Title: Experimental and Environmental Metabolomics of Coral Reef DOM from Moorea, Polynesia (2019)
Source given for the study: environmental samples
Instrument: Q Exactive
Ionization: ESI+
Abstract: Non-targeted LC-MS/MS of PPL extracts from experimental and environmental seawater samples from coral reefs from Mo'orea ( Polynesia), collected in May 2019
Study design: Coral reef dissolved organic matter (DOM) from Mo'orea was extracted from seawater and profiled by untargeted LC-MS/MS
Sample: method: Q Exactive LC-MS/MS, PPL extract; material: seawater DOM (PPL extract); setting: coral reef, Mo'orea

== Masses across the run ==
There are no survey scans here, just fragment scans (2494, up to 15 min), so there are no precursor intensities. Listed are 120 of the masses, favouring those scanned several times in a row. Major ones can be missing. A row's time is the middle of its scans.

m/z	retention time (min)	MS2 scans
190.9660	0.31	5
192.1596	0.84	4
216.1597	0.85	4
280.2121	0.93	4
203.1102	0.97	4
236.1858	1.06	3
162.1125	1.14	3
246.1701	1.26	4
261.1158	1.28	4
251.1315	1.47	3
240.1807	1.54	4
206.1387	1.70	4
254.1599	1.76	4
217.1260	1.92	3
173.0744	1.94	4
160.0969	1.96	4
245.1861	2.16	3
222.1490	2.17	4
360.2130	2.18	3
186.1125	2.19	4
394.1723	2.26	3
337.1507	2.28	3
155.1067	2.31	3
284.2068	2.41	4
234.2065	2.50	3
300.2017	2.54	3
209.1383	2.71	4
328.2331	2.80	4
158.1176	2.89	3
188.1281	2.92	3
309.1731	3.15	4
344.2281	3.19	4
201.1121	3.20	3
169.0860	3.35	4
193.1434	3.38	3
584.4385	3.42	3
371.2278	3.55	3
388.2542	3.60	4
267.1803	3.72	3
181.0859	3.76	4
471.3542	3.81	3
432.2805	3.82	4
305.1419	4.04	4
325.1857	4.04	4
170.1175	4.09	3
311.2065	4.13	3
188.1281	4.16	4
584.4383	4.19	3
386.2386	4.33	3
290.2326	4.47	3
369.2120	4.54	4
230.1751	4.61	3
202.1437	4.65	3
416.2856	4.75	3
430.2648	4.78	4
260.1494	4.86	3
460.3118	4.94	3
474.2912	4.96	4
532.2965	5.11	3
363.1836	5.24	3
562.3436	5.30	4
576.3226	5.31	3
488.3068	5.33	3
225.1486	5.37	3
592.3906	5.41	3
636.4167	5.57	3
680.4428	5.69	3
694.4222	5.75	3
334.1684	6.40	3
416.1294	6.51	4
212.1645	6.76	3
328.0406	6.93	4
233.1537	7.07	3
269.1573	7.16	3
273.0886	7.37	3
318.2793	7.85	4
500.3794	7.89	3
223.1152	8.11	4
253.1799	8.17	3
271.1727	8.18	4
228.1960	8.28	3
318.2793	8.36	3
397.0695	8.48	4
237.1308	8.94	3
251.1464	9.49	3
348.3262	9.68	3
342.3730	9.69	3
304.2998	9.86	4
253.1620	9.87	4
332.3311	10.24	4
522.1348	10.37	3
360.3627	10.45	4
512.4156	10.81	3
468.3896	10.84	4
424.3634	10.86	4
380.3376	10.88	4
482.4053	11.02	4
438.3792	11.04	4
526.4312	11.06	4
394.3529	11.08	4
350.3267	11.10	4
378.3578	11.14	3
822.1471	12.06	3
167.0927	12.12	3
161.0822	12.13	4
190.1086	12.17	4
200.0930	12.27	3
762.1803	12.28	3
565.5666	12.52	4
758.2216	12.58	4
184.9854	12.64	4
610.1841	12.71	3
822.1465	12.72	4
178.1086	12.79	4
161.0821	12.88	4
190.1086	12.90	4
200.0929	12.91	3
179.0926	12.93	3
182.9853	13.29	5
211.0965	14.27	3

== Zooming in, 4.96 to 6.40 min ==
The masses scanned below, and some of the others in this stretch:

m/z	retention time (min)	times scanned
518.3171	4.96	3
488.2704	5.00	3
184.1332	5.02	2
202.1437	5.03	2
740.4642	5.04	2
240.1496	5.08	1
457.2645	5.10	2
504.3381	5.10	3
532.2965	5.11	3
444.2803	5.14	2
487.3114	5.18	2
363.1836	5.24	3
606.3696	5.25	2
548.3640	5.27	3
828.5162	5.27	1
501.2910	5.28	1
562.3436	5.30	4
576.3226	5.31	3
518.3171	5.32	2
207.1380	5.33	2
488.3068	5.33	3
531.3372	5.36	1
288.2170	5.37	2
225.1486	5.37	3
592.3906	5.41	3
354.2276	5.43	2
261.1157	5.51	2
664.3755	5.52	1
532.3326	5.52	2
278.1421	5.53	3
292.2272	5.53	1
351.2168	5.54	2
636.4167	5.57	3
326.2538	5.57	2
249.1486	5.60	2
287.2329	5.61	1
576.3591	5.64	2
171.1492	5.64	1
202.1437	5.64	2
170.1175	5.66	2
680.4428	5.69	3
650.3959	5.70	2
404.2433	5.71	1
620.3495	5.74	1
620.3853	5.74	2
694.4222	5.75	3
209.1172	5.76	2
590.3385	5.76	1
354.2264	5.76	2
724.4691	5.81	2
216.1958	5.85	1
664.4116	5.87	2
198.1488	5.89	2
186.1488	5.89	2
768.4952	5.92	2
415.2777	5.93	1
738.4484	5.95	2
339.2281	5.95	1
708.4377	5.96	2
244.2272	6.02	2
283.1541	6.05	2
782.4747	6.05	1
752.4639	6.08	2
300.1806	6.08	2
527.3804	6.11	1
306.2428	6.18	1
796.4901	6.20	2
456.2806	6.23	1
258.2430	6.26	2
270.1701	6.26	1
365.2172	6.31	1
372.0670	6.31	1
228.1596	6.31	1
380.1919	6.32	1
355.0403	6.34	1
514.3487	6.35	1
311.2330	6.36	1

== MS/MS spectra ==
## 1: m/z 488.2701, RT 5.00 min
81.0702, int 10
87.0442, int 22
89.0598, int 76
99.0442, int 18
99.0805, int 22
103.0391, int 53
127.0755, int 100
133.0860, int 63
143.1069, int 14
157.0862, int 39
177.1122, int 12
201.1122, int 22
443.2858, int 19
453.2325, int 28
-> C20H42NO12+; most likely C20H38O12 as [M+NH4]+. No structure assigned.
Peak formulas, by exact mass: 81.0702: C6H9+; 87.0442: C4H7O2+; 89.0598: C4H9O2+; 99.0442: C5H7O2+; 99.0805: C6H11O+; 103.0391: C4H7O3+; 127.0755: C7H11O2+; 133.0860: C6H13O3+; 143.1069: C8H15O2+; 157.0862: C8H13O3+; 177.1122: C8H17O4+; 201.1122: C10H17O4+; 453.2325: C20H37O11+ (loss of H2O + NH3)

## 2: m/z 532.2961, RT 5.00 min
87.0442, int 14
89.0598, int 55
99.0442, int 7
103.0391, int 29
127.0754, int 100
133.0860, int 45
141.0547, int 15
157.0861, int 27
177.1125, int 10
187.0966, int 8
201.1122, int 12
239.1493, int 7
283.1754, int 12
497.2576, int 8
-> C22H46NO13+; most likely C22H42O13 as [M+NH4]+. No structure assigned.
Peak formulas, by exact mass: 87.0442: C4H7O2+; 89.0598: C4H9O2+; 99.0442: C5H7O2+; 103.0391: C4H7O3+; 127.0754: C7H11O2+; 133.0860: C6H13O3+; 141.0547: C7H9O3+; 157.0861: C8H13O3+; 177.1125: C8H17O4+; 187.0966: C9H15O4+; 201.1122: C10H17O4+; 239.1493: C10H23O6+; 283.1754: C12H27O7+

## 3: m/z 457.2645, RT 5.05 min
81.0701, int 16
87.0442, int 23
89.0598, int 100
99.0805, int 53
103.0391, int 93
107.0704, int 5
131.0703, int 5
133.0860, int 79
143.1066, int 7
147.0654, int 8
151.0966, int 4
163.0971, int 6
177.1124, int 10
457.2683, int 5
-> Composition C20H41O11+; not identified further. Likely class: Carboxylic acids and derivatives.
Peak formulas, by exact mass: 81.0701: C6H9+; 87.0442: C4H7O2+; 89.0598: C4H9O2+; 99.0805: C6H11O+; 103.0391: C4H7O3+; 107.0704: C4H11O3+; 131.0703: C6H11O3+; 133.0860: C6H13O3+; 143.1066: C8H15O2+; 147.0654: C6H11O4+; 151.0966: C6H15O4+; 163.0971: C7H15O4+; 177.1124: C8H17O4+; 457.2683: C20H41O11+ (precursor)

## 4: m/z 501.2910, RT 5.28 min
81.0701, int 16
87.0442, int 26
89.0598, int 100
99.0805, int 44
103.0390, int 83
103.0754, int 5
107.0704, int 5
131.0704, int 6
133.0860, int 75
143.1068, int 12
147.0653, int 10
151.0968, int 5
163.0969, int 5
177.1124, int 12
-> Composition C22H45O12+; not identified further. Likely class: Carboxylic acids and derivatives.
Peak formulas, by exact mass: 81.0701: C6H9+; 87.0442: C4H7O2+; 89.0598: C4H9O2+; 99.0805: C6H11O+; 103.0390: C4H7O3+; 103.0754: C5H11O2+; 107.0704: C4H11O3+; 131.0704: C6H11O3+; 133.0860: C6H13O3+; 143.1068: C8H15O2+; 147.0653: C6H11O4+; 151.0968: C6H15O4+; 163.0969: C7H15O4+; 177.1124: C8H17O4+

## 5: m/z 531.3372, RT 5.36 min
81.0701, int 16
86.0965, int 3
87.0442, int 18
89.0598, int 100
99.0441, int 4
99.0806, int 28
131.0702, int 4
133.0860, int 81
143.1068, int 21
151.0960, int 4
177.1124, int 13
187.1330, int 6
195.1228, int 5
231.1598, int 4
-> Composition C24H51O12+; not identified further. Likely class: Organooxygen compounds.
Peak formulas, by exact mass: 81.0701: C6H9+; 87.0442: C4H7O2+; 89.0598: C4H9O2+; 99.0441: C5H7O2+; 99.0806: C6H11O+; 131.0702: C6H11O3+; 133.0860: C6H13O3+; 143.1068: C8H15O2+; 151.0960: C6H15O4+; 177.1124: C8H17O4+; 187.1330: C10H19O3+; 195.1228: C8H19O5+

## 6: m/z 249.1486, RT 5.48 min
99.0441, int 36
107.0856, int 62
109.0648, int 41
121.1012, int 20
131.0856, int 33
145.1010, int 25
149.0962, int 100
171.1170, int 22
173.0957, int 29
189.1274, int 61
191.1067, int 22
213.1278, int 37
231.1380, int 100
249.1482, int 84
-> Composition C15H21O3+; not identified further.
Peak formulas, by exact mass: 99.0441: C5H7O2+ (loss of C10H14O); 107.0856: C8H11+ (loss of C7H10O3); 109.0648: C7H9O+ (loss of C8H12O2); 121.1012: C9H13+ (loss of C6H8O3); 131.0856: C10H11+ (loss of C5H10O3); 145.1010: C11H13+ (loss of C4H8O3); 149.0962: C10H13O+ (loss of C5H8O2); 171.1170: C13H15+ (loss of C2H6O3); 173.0957: C12H13O+ (loss of C3H8O2); 189.1274: C13H17O+ (loss of C2H4O2); 191.1067: C12H15O2+ (loss of C3H6O); 213.1278: C15H17O+ (loss of 2 H2O); 231.1380: C15H19O2+ (loss of H2O); 249.1482: C15H21O3+ (precursor)

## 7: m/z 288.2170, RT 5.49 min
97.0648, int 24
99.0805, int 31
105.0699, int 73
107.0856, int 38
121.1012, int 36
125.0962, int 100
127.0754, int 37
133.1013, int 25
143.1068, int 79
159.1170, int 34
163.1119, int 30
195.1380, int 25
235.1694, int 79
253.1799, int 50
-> Composition C15H30NO4+; not identified further.
Peak formulas, by exact mass: 97.0648: C6H9O+ (loss of C9H21NO3); 99.0805: C6H11O+ (loss of C9H19NO3); 105.0699: C8H9+; 107.0856: C8H11+; 121.1012: C9H13+; 125.0962: C8H13O+ (loss of C7H17NO3); 127.0754: C7H11O2+ (loss of C8H19NO2); 133.1013: C10H13+; 143.1068: C8H15O2+ (loss of C7H15NO2); 159.1170: C12H15+; 195.1380: C12H19O2+; 235.1694: C15H23O2+ (loss of 2 H2O + NH3); 253.1799: C15H25O3+ (loss of H2O + NH3)

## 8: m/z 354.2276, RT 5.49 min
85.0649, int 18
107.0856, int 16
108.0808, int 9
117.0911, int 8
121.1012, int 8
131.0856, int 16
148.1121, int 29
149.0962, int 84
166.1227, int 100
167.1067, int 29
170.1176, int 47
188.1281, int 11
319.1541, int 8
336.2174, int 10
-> Composition C19H32NO5+; not identified further.
Peak formulas, by exact mass: 85.0649: C5H9O+; 107.0856: C8H11+; 108.0808: C7H10N+; 117.0911: C6H13O2+; 121.1012: C9H13+; 131.0856: C10H11+; 148.1121: C10H14N+; 149.0962: C10H13O+; 166.1227: C10H16NO+ (loss of C9H16O4); 167.1067: C10H15O2+ (loss of C9H17NO3); 170.1176: C9H16NO2+ (loss of C10H16O3); 188.1281: C9H18NO3+ (loss of C10H14O2); 336.2174: C19H30NO4+ (loss of H2O)

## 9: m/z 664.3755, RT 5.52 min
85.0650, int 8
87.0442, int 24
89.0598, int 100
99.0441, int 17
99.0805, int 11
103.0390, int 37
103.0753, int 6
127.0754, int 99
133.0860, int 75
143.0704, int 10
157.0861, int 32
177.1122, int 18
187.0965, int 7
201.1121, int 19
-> Small ions: 157.0861 C8H13O3+, 143.0704 C7H11O3+, 133.0860 C6H13O3+, 127.0754 C7H11O2+, 103.0753 C5H11O2+, 103.0390 C4H7O3+, 99.0805 C6H11O+, 99.0441 C5H7O2+, 89.0598 C4H9O2+, 87.0442 C4H7O2+, 85.0650 C5H9O+. Commonly read as 133.0860 (polyethylene glycol unit), 89.0598 (polyethylene glycol unit), though other structures fit. Candidate ion formulas, none certain: C28H58NO16+ 0.40. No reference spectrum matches.

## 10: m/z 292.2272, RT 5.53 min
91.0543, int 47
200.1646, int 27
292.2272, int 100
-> C18H30NO2+; most likely C18H29NO2 as [M+H]+. No structure assigned.
Peak formulas, by exact mass: 91.0543: C7H7+; 200.1646: C11H22NO2+ (loss of C7H8); 292.2272: C18H30NO2+ (precursor)

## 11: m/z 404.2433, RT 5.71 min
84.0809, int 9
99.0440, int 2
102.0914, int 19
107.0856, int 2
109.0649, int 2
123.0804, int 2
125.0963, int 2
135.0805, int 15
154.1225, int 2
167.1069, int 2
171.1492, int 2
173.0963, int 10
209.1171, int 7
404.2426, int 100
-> C23H34NO5+; most likely C23H33NO5 as [M+H]+. No structure assigned.
Chance of each structure for C23H33NO5 [M+H]+: 0.10 CN(C)CC(O)COc1ccc(C(C)(C)c2ccc(OCC(O)CO)cc2)cc1 (in silico); 0.09 CCNCC(O)COc1ccc(C(C)(C)c2ccc(OCC(O)CO)cc2)cc1 (in silico); 0.81 none of these
Peak formulas, by exact mass: 84.0809: C5H10N+; 99.0440: C5H7O2+; 102.0914: C5H12NO+; 107.0856: C8H11+; 109.0649: C7H9O+; 123.0804: C8H11O+; 125.0963: C8H13O+; 135.0805: C9H11O+; 154.1225: C9H16NO+; 167.1069: C10H15O2+; 173.0963: C12H13O+; 209.1171: C12H17O3+ (loss of C11H17NO2); 404.2426: C23H34NO5+ (precursor)

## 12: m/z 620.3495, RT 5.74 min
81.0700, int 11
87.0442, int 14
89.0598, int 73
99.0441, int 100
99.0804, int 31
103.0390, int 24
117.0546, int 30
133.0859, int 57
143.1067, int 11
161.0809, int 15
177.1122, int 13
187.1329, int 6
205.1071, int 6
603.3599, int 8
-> C26H54NO15+; most likely C26H50O15 as [M+NH4]+. No structure assigned.
Chance of each structure for C26H50O15 [M+NH4]+: 0.46 O=C(O)CCOCCOCCOCCOCCOCCOCCOCCOCCOCCOCCOCCC(=O)O; 0.03 COC(=O)COCCOCCOCCOCCOCCOCCOCCOCCOCCOCCOCC(=O)OC; 0.51 none of these
Peak formulas, by exact mass: 81.0700: C6H9+; 87.0442: C4H7O2+; 89.0598: C4H9O2+; 99.0441: C5H7O2+; 99.0804: C6H11O+; 103.0390: C4H7O3+; 117.0546: C5H9O3+; 133.0859: C6H13O3+; 143.1067: C8H15O2+; 161.0809: C7H13O4+; 177.1122: C8H17O4+; 187.1329: C10H19O3+; 205.1071: C9H17O5+

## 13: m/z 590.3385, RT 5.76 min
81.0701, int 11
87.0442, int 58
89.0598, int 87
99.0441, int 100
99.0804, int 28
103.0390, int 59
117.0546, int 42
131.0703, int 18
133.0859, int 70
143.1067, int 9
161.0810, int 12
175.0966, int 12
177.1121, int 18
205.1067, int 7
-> C25H52NO14+; most likely C25H48O14 as [M+NH4]+. No structure assigned.
Peak formulas, by exact mass: 81.0701: C6H9+; 87.0442: C4H7O2+; 89.0598: C4H9O2+; 99.0441: C5H7O2+; 99.0804: C6H11O+; 103.0390: C4H7O3+; 117.0546: C5H9O3+; 131.0703: C6H11O3+; 133.0859: C6H13O3+; 143.1067: C8H15O2+; 161.0810: C7H13O4+; 175.0966: C8H15O4+; 177.1121: C8H17O4+; 205.1067: C9H17O5+

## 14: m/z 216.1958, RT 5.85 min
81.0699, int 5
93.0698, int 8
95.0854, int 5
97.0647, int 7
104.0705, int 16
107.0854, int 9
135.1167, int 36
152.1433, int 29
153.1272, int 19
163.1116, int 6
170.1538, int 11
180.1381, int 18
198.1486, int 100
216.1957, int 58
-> Composition C12H26NO2+; not identified further.

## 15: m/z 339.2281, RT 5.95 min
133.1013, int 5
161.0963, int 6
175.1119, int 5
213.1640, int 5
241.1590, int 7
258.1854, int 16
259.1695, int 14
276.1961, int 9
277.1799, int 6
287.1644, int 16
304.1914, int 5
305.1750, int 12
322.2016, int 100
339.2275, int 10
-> Composition C18H31N2O4+; not identified further.
Peak formulas, by exact mass: 133.1013: C10H13+; 161.0963: C11H13O+ (loss of C7H18N2O3); 175.1119: C12H15O+ (loss of C6H16N2O3); 213.1640: C16H21+; 241.1590: C17H21O+; 258.1854: C17H24NO+; 259.1695: C17H23O2+; 276.1961: C17H26NO2+ (loss of CH5NO2); 277.1799: C17H25O3+ (loss of CH6N2O); 304.1914: C18H26NO3+ (loss of H2O + NH3); 322.2016: C18H28NO4+ (loss of NH3); 339.2275: C18H31N2O4+ (precursor)

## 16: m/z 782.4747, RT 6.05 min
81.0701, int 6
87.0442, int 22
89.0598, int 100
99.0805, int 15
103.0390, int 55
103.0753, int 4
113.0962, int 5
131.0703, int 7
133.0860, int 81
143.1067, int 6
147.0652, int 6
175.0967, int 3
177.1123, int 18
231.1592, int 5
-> C34H72NO18+; most likely C34H68O18 as [M+NH4]+. No structure assigned.
Peak formulas, by exact mass: 81.0701: C6H9+; 87.0442: C4H7O2+; 89.0598: C4H9O2+; 99.0805: C6H11O+; 103.0390: C4H7O3+; 113.0962: C7H13O+; 131.0703: C6H11O3+; 133.0860: C6H13O3+; 143.1067: C8H15O2+; 147.0652: C6H11O4+; 177.1123: C8H17O4+; 231.1592: C12H23O4+

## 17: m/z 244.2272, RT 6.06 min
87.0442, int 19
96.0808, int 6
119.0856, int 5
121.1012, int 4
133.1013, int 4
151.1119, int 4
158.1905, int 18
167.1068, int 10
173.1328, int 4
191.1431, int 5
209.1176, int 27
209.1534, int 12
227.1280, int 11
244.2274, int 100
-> Composition C14H30NO2+; not identified further.

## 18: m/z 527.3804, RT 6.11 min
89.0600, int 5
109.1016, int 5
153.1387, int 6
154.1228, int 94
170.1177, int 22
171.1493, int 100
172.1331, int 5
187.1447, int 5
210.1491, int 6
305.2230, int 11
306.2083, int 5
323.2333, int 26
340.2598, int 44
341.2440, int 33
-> C27H51N4O6+; most likely C27H50N4O6 as [M+H]+. No structure assigned. A better scan would help confirm this.
Peak formulas, by exact mass: 109.1016: C8H13+; 153.1387: C9H17N2+; 154.1228: C9H16NO+; 170.1177: C9H16NO2+; 171.1493: C9H19N2O+; 172.1331: C9H18NO2+; 187.1447: C9H19N2O2+; 210.1491: C12H20NO2+; 305.2230: C18H29N2O2+; 323.2333: C18H31N2O3+; 340.2598: C18H34N3O3+ (loss of C9H17NO3); 341.2440: C18H33N2O4+ (loss of C9H18N2O2)

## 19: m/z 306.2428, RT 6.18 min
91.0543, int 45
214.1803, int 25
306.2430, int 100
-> Composition C19H32NO2+; not identified further.
Peak formulas, by exact mass: 91.0543: C7H7+; 214.1803: C12H24NO2+ (loss of C7H8); 306.2430: C19H32NO2+ (precursor)

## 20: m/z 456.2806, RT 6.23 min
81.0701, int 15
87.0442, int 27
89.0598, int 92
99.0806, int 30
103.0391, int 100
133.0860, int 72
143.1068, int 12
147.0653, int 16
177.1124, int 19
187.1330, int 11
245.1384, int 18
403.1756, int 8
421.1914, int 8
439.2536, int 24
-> Ion formula probably C20H42NO10+.
Peak formulas, by exact mass: 81.0701: C6H9+; 87.0442: C4H7O2+; 89.0598: C4H9O2+; 99.0806: C6H11O+; 103.0391: C4H7O3+; 133.0860: C6H13O3+; 143.1068: C8H15O2+; 147.0653: C6H11O4+; 177.1124: C8H17O4+; 187.1330: C10H19O3+; 245.1384: C12H21O5+; 439.2536: C20H39O10+ (loss of NH3)

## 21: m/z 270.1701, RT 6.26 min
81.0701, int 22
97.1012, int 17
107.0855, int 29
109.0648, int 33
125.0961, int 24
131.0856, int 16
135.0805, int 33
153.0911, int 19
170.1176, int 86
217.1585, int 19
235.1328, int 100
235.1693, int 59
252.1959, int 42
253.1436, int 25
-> C14H24NO4+; most likely C14H23NO4 as [M+H]+. No structure assigned.
Peak formulas, by exact mass: 81.0701: C6H9+ (loss of C8H15NO4); 97.1012: C7H13+ (loss of C7H11NO4); 107.0855: C8H11+ (loss of C6H13NO4); 109.0648: C7H9O+ (loss of C7H15NO3); 125.0961: C8H13O+ (loss of C6H11NO3); 131.0856: C10H11+; 135.0805: C9H11O+ (loss of C5H13NO3); 153.0911: C9H13O2+ (loss of C5H11NO2); 170.1176: C9H16NO2+ (loss of C5H8O2); 235.1328: C14H19O3+ (loss of H2O + NH3); 253.1436: C14H21O4+ (loss of NH3)

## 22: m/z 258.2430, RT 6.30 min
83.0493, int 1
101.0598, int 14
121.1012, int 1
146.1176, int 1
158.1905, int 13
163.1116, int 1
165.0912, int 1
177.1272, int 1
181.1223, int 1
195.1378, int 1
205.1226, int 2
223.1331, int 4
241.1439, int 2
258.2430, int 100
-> C15H32NO2+; most likely C15H32NO2 as [M]+. No structure assigned.
Chance of each structure for C15H32NO2 [M]+: 0.20 CCCCCCCC[N+](C)(C)CCCCC(=O)O (in silico); 0.80 none of these
Peak formulas, by exact mass: 83.0493: C5H7O+; 101.0598: C5H9O2+ (loss of C10H23N); 121.1012: C9H13+; 146.1176: C7H16NO2+ (loss of C8H16); 158.1905: C10H24N+ (loss of C5H8O2); 258.2430: C15H32NO2+ (precursor)

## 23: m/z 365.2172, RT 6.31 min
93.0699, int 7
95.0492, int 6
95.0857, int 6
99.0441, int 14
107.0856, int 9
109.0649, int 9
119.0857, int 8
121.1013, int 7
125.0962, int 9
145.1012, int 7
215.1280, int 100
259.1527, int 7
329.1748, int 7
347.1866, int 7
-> Ion formula probably C17H33O8+.
Peak formulas, by exact mass: 93.0699: C7H9+; 95.0492: C6H7O+; 95.0857: C7H11+; 99.0441: C5H7O2+; 107.0856: C8H11+; 109.0649: C7H9O+; 119.0857: C9H11+; 121.1013: C9H13+; 125.0962: C8H13O+; 145.1012: C11H13+; 215.1280: C11H19O4+ (loss of C6H14O4)

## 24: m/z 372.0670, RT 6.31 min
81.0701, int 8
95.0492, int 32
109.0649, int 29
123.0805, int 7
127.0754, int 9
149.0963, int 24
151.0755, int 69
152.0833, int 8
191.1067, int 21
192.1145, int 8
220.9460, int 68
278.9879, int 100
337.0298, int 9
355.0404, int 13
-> Precursor loses NH3 to 355.0404. Small ions: 151.0755 C9H11O2+, 149.0963 C10H13O+, 127.0754 C7H11O2+, 123.0805 C8H11O+, 109.0649 C7H9O+, 95.0492 C6H7O+, 81.0701 C6H9+. Candidate ion formulas, none certain: C15H19NO6PS+ 0.21; C16H19ClNO5S+ 0.14. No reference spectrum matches.

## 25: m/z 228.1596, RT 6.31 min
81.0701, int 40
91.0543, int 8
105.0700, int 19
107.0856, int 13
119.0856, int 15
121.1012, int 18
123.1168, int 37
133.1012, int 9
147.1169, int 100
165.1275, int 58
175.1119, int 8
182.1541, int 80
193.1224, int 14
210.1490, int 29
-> Tentatively the lipid FA 12:2;O2 amide (C12H21NO3, [M+H]+).
Peak formulas, by exact mass: 81.0701: C6H9+ (loss of C6H13NO3); 91.0543: C7H7+; 105.0700: C8H9+; 107.0856: C8H11+ (loss of C4H11NO3); 119.0856: C9H11+; 121.1012: C9H13+ (loss of C3H9NO3); 123.1168: C9H15+ (loss of C3H7NO3); 133.1012: C10H13+; 147.1169: C11H15+; 165.1275: C11H17O+ (loss of CH5NO2); 175.1119: C12H15O+ (loss of 2 H2O + NH3); 182.1541: C11H20NO+ (loss of CH2O2); 193.1224: C12H17O2+ (loss of H2O + NH3); 210.1490: C12H20NO2+ (loss of H2O)

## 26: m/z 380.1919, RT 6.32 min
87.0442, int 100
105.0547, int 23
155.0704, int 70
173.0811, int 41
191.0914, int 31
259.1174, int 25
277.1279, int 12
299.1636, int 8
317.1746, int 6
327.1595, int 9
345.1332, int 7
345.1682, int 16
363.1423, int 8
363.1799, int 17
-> Tentatively CC(O)CC(=O)OC(C)CC(=O)OC(C)CC(=O)OC(C)CC(=O)O or a related isomer (C16H26O9, [M+NH4]+). Likely class: Carboxylic acids and derivatives.
Chance of each structure for C16H26O9 [M+NH4]+: 0.36 CC(O)CC(=O)OC(C)CC(=O)OC(C)CC(=O)OC(C)CC(=O)O; 0.64 none of these
Peak formulas, by exact mass: 87.0442: C4H7O2+; 105.0547: C4H9O3+; 155.0704: C8H11O3+; 173.0811: C8H13O4+; 191.0914: C8H15O5+ (loss of C8H15NO4); 259.1174: C12H19O6+ (loss of C4H11NO3); 277.1279: C12H21O7+ (loss of C4H9NO2)

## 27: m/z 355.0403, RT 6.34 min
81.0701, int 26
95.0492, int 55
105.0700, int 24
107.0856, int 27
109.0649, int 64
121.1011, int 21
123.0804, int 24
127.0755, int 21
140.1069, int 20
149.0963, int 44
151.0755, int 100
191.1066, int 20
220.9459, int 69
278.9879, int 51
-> Small ions: 151.0755 C9H11O2+, 149.0963 C10H13O+, 140.1069 C8H14NO+, 127.0755 C7H11O2+, 123.0804 C8H11O+, 121.1011 C9H13+, 109.0649 C7H9O+, 107.0856 C8H11+, 105.0700 C8H9+, 95.0492 C6H7O+, 81.0701 C6H9+. Candidate ion formulas, none certain: C13H16BrN4O3+ 0.26. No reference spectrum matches.

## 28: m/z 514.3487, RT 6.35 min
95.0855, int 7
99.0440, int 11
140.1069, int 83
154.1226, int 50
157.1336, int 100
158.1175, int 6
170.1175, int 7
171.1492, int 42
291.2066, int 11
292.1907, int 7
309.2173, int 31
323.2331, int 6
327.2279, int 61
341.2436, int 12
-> Ion formula probably C26H48N3O7+.
Peak formulas, by exact mass: 95.0855: C7H11+; 99.0440: C5H7O2+; 140.1069: C8H14NO+; 154.1226: C9H16NO+; 157.1336: C8H17N2O+; 158.1175: C8H16NO2+; 170.1175: C9H16NO2+; 171.1492: C9H19N2O+; 291.2066: C17H27N2O2+; 292.1907: C17H26NO3+; 309.2173: C17H29N2O3+; 323.2331: C18H31N2O3+ (loss of C8H17NO4); 327.2279: C17H31N2O4+ (loss of C9H17NO3); 341.2436: C18H33N2O4+ (loss of C8H15NO3)

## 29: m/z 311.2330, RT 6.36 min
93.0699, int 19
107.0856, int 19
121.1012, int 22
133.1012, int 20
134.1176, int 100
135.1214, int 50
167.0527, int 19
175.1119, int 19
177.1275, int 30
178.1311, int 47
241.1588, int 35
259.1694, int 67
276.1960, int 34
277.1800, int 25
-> Ion formula probably C17H31N2O3+.
Peak formulas, by exact mass: 93.0699: C7H9+; 107.0856: C8H11+; 121.1012: C9H13+ (loss of C8H18N2O3); 133.1012: C10H13+ (loss of C7H18N2O3); 134.1176: C6H16NO2+ (loss of C11H15NO); 177.1275: C12H17O+ (loss of C5H14N2O2); 276.1960: C17H26NO2+ (loss of H2O + NH3)

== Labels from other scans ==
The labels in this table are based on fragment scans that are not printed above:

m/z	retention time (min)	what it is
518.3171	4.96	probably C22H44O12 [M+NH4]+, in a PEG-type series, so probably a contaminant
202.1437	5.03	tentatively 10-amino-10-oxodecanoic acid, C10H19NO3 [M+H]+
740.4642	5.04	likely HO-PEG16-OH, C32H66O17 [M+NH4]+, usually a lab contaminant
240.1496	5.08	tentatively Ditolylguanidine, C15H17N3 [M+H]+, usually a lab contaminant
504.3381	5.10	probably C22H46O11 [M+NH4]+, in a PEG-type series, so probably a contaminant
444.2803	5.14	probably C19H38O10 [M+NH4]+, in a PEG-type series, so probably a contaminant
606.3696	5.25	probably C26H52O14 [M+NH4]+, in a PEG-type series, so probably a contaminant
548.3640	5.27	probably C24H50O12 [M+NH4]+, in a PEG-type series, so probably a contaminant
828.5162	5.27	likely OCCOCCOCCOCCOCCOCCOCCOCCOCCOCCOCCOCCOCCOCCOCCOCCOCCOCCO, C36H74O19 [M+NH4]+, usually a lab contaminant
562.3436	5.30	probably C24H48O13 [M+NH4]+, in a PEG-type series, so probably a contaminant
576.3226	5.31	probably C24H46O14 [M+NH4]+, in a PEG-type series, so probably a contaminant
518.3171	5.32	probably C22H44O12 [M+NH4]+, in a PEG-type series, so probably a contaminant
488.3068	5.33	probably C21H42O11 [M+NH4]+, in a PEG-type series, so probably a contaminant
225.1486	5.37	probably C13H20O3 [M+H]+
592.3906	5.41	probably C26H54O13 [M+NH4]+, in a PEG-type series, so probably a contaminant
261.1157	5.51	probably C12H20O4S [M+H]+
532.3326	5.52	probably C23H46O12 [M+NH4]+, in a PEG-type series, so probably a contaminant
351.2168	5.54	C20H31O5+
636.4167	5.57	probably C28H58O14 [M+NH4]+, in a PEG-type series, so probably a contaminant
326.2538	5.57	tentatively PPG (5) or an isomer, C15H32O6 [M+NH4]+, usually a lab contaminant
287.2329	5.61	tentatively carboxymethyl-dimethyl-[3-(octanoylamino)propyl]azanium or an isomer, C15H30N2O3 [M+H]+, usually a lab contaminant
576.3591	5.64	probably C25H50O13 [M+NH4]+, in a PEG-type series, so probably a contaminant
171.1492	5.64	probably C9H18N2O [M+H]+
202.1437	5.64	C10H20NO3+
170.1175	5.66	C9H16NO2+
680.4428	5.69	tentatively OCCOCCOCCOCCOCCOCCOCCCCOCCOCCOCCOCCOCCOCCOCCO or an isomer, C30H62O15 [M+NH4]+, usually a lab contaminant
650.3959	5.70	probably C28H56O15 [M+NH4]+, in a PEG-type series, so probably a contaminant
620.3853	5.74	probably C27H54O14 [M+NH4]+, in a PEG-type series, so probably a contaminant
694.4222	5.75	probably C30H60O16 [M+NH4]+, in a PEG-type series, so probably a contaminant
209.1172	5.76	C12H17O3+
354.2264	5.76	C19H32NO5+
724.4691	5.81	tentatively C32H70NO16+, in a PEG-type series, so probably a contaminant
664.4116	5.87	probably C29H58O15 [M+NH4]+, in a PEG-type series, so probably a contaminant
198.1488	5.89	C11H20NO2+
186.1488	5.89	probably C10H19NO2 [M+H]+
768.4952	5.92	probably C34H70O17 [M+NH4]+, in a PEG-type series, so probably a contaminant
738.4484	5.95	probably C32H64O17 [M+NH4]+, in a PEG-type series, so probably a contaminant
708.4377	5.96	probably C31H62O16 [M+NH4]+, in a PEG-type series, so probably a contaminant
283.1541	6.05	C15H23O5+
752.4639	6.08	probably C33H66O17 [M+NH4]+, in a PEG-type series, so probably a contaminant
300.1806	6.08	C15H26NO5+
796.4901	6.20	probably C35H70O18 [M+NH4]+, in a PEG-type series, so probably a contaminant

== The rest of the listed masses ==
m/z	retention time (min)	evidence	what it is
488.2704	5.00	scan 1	probably C20H38O12 [M+NH4]+, in a PEG-type series, so probably a contaminant
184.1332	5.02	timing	probably [M+H-H2O]+ of the molecule that gives 202.1437 (tentatively 10-amino-10-oxodecanoic acid)
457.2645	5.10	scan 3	C20H41O11+, in a PEG-type series, so probably a contaminant
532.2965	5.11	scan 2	probably C22H42O13 [M+NH4]+, in a PEG-type series, so probably a contaminant
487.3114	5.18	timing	probably [M+H]+ of the molecule that gives 504.3381 (C22H46O11), in a PEG-type series, so probably a contaminant
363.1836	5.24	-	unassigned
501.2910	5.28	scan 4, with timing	probably [M+H]+ of the molecule that gives 518.3171 (C22H44O12), in a PEG-type series, so probably a contaminant
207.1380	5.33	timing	probably [M+H-H2O]+ of the molecule that gives 225.1486 (C13H20O3)
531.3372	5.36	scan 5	C24H51O12+, in a PEG-type series, so probably a contaminant
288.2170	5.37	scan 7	C15H30NO4+
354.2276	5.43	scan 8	C19H32NO5+
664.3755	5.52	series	probably a PEG-type polymer or detergent, one of a series 44.026 Da apart in neutral mass
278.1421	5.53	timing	probably [M+NH4]+ of the molecule that gives 261.1157 (C12H20O4S)
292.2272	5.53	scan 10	probably C18H29NO2 [M+H]+
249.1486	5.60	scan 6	C15H21O3+
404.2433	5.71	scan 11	probably C23H33NO5 [M+H]+
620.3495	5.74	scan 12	probably C26H50O15 [M+NH4]+, in a PEG-type series, so probably a contaminant
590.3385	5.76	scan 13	probably C25H48O14 [M+NH4]+
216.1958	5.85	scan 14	probably C12H26NO2+
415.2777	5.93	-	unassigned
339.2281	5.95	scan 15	C18H31N2O4+
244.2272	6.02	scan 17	probably C14H30NO2+
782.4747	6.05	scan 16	probably C34H68O18 [M+NH4]+, in a PEG-type series, so probably a contaminant
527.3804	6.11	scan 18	probably C27H50N4O6 [M+H]+
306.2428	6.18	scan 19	C19H32NO2+
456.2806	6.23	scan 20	tentatively C20H42NO10+
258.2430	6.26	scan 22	probably C15H32NO2 [M]+
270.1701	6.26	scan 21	probably C14H23NO4 [M+H]+
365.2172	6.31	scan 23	tentatively C17H33O8+
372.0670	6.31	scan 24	unassigned
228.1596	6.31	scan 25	tentatively FA 12:2;O2 amide, C12H21NO3 [M+H]+
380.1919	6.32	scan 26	tentatively CC(O)CC(=O)OC(C)CC(=O)OC(C)CC(=O)OC(C)CC(=O)O or an isomer, C16H26O9 [M+NH4]+
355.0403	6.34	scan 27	unassigned
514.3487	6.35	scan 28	tentatively C26H48N3O7+
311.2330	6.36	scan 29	tentatively C17H31N2O3+

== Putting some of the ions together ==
- At 5.03 min, 2 masses probably come from one molecule, tentatively 10-amino-10-oxodecanoic acid (C10H19NO3): 202.1437 [M+H]+ and 184.1332 [M+H-H2O]+.
- At 5.10 min, 2 masses probably come from one molecule, C22H46O11, in a PEG-type series, so probably a contaminant: 504.3381 [M+NH4]+ and 487.3114 [M+H]+.
- At 5.32 min, 2 masses probably come from one molecule, C22H44O12, in a PEG-type series, so probably a contaminant: 518.3171 [M+NH4]+ and 501.2910 [M+H]+.
- At 5.37 min, 2 masses probably come from one molecule, C13H20O3: 225.1486 [M+H]+ and 207.1380 [M+H-H2O]+.
- At 5.51 min, 2 masses probably come from one molecule, C12H20O4S: 261.1157 [M+H]+ and 278.1421 [M+NH4]+.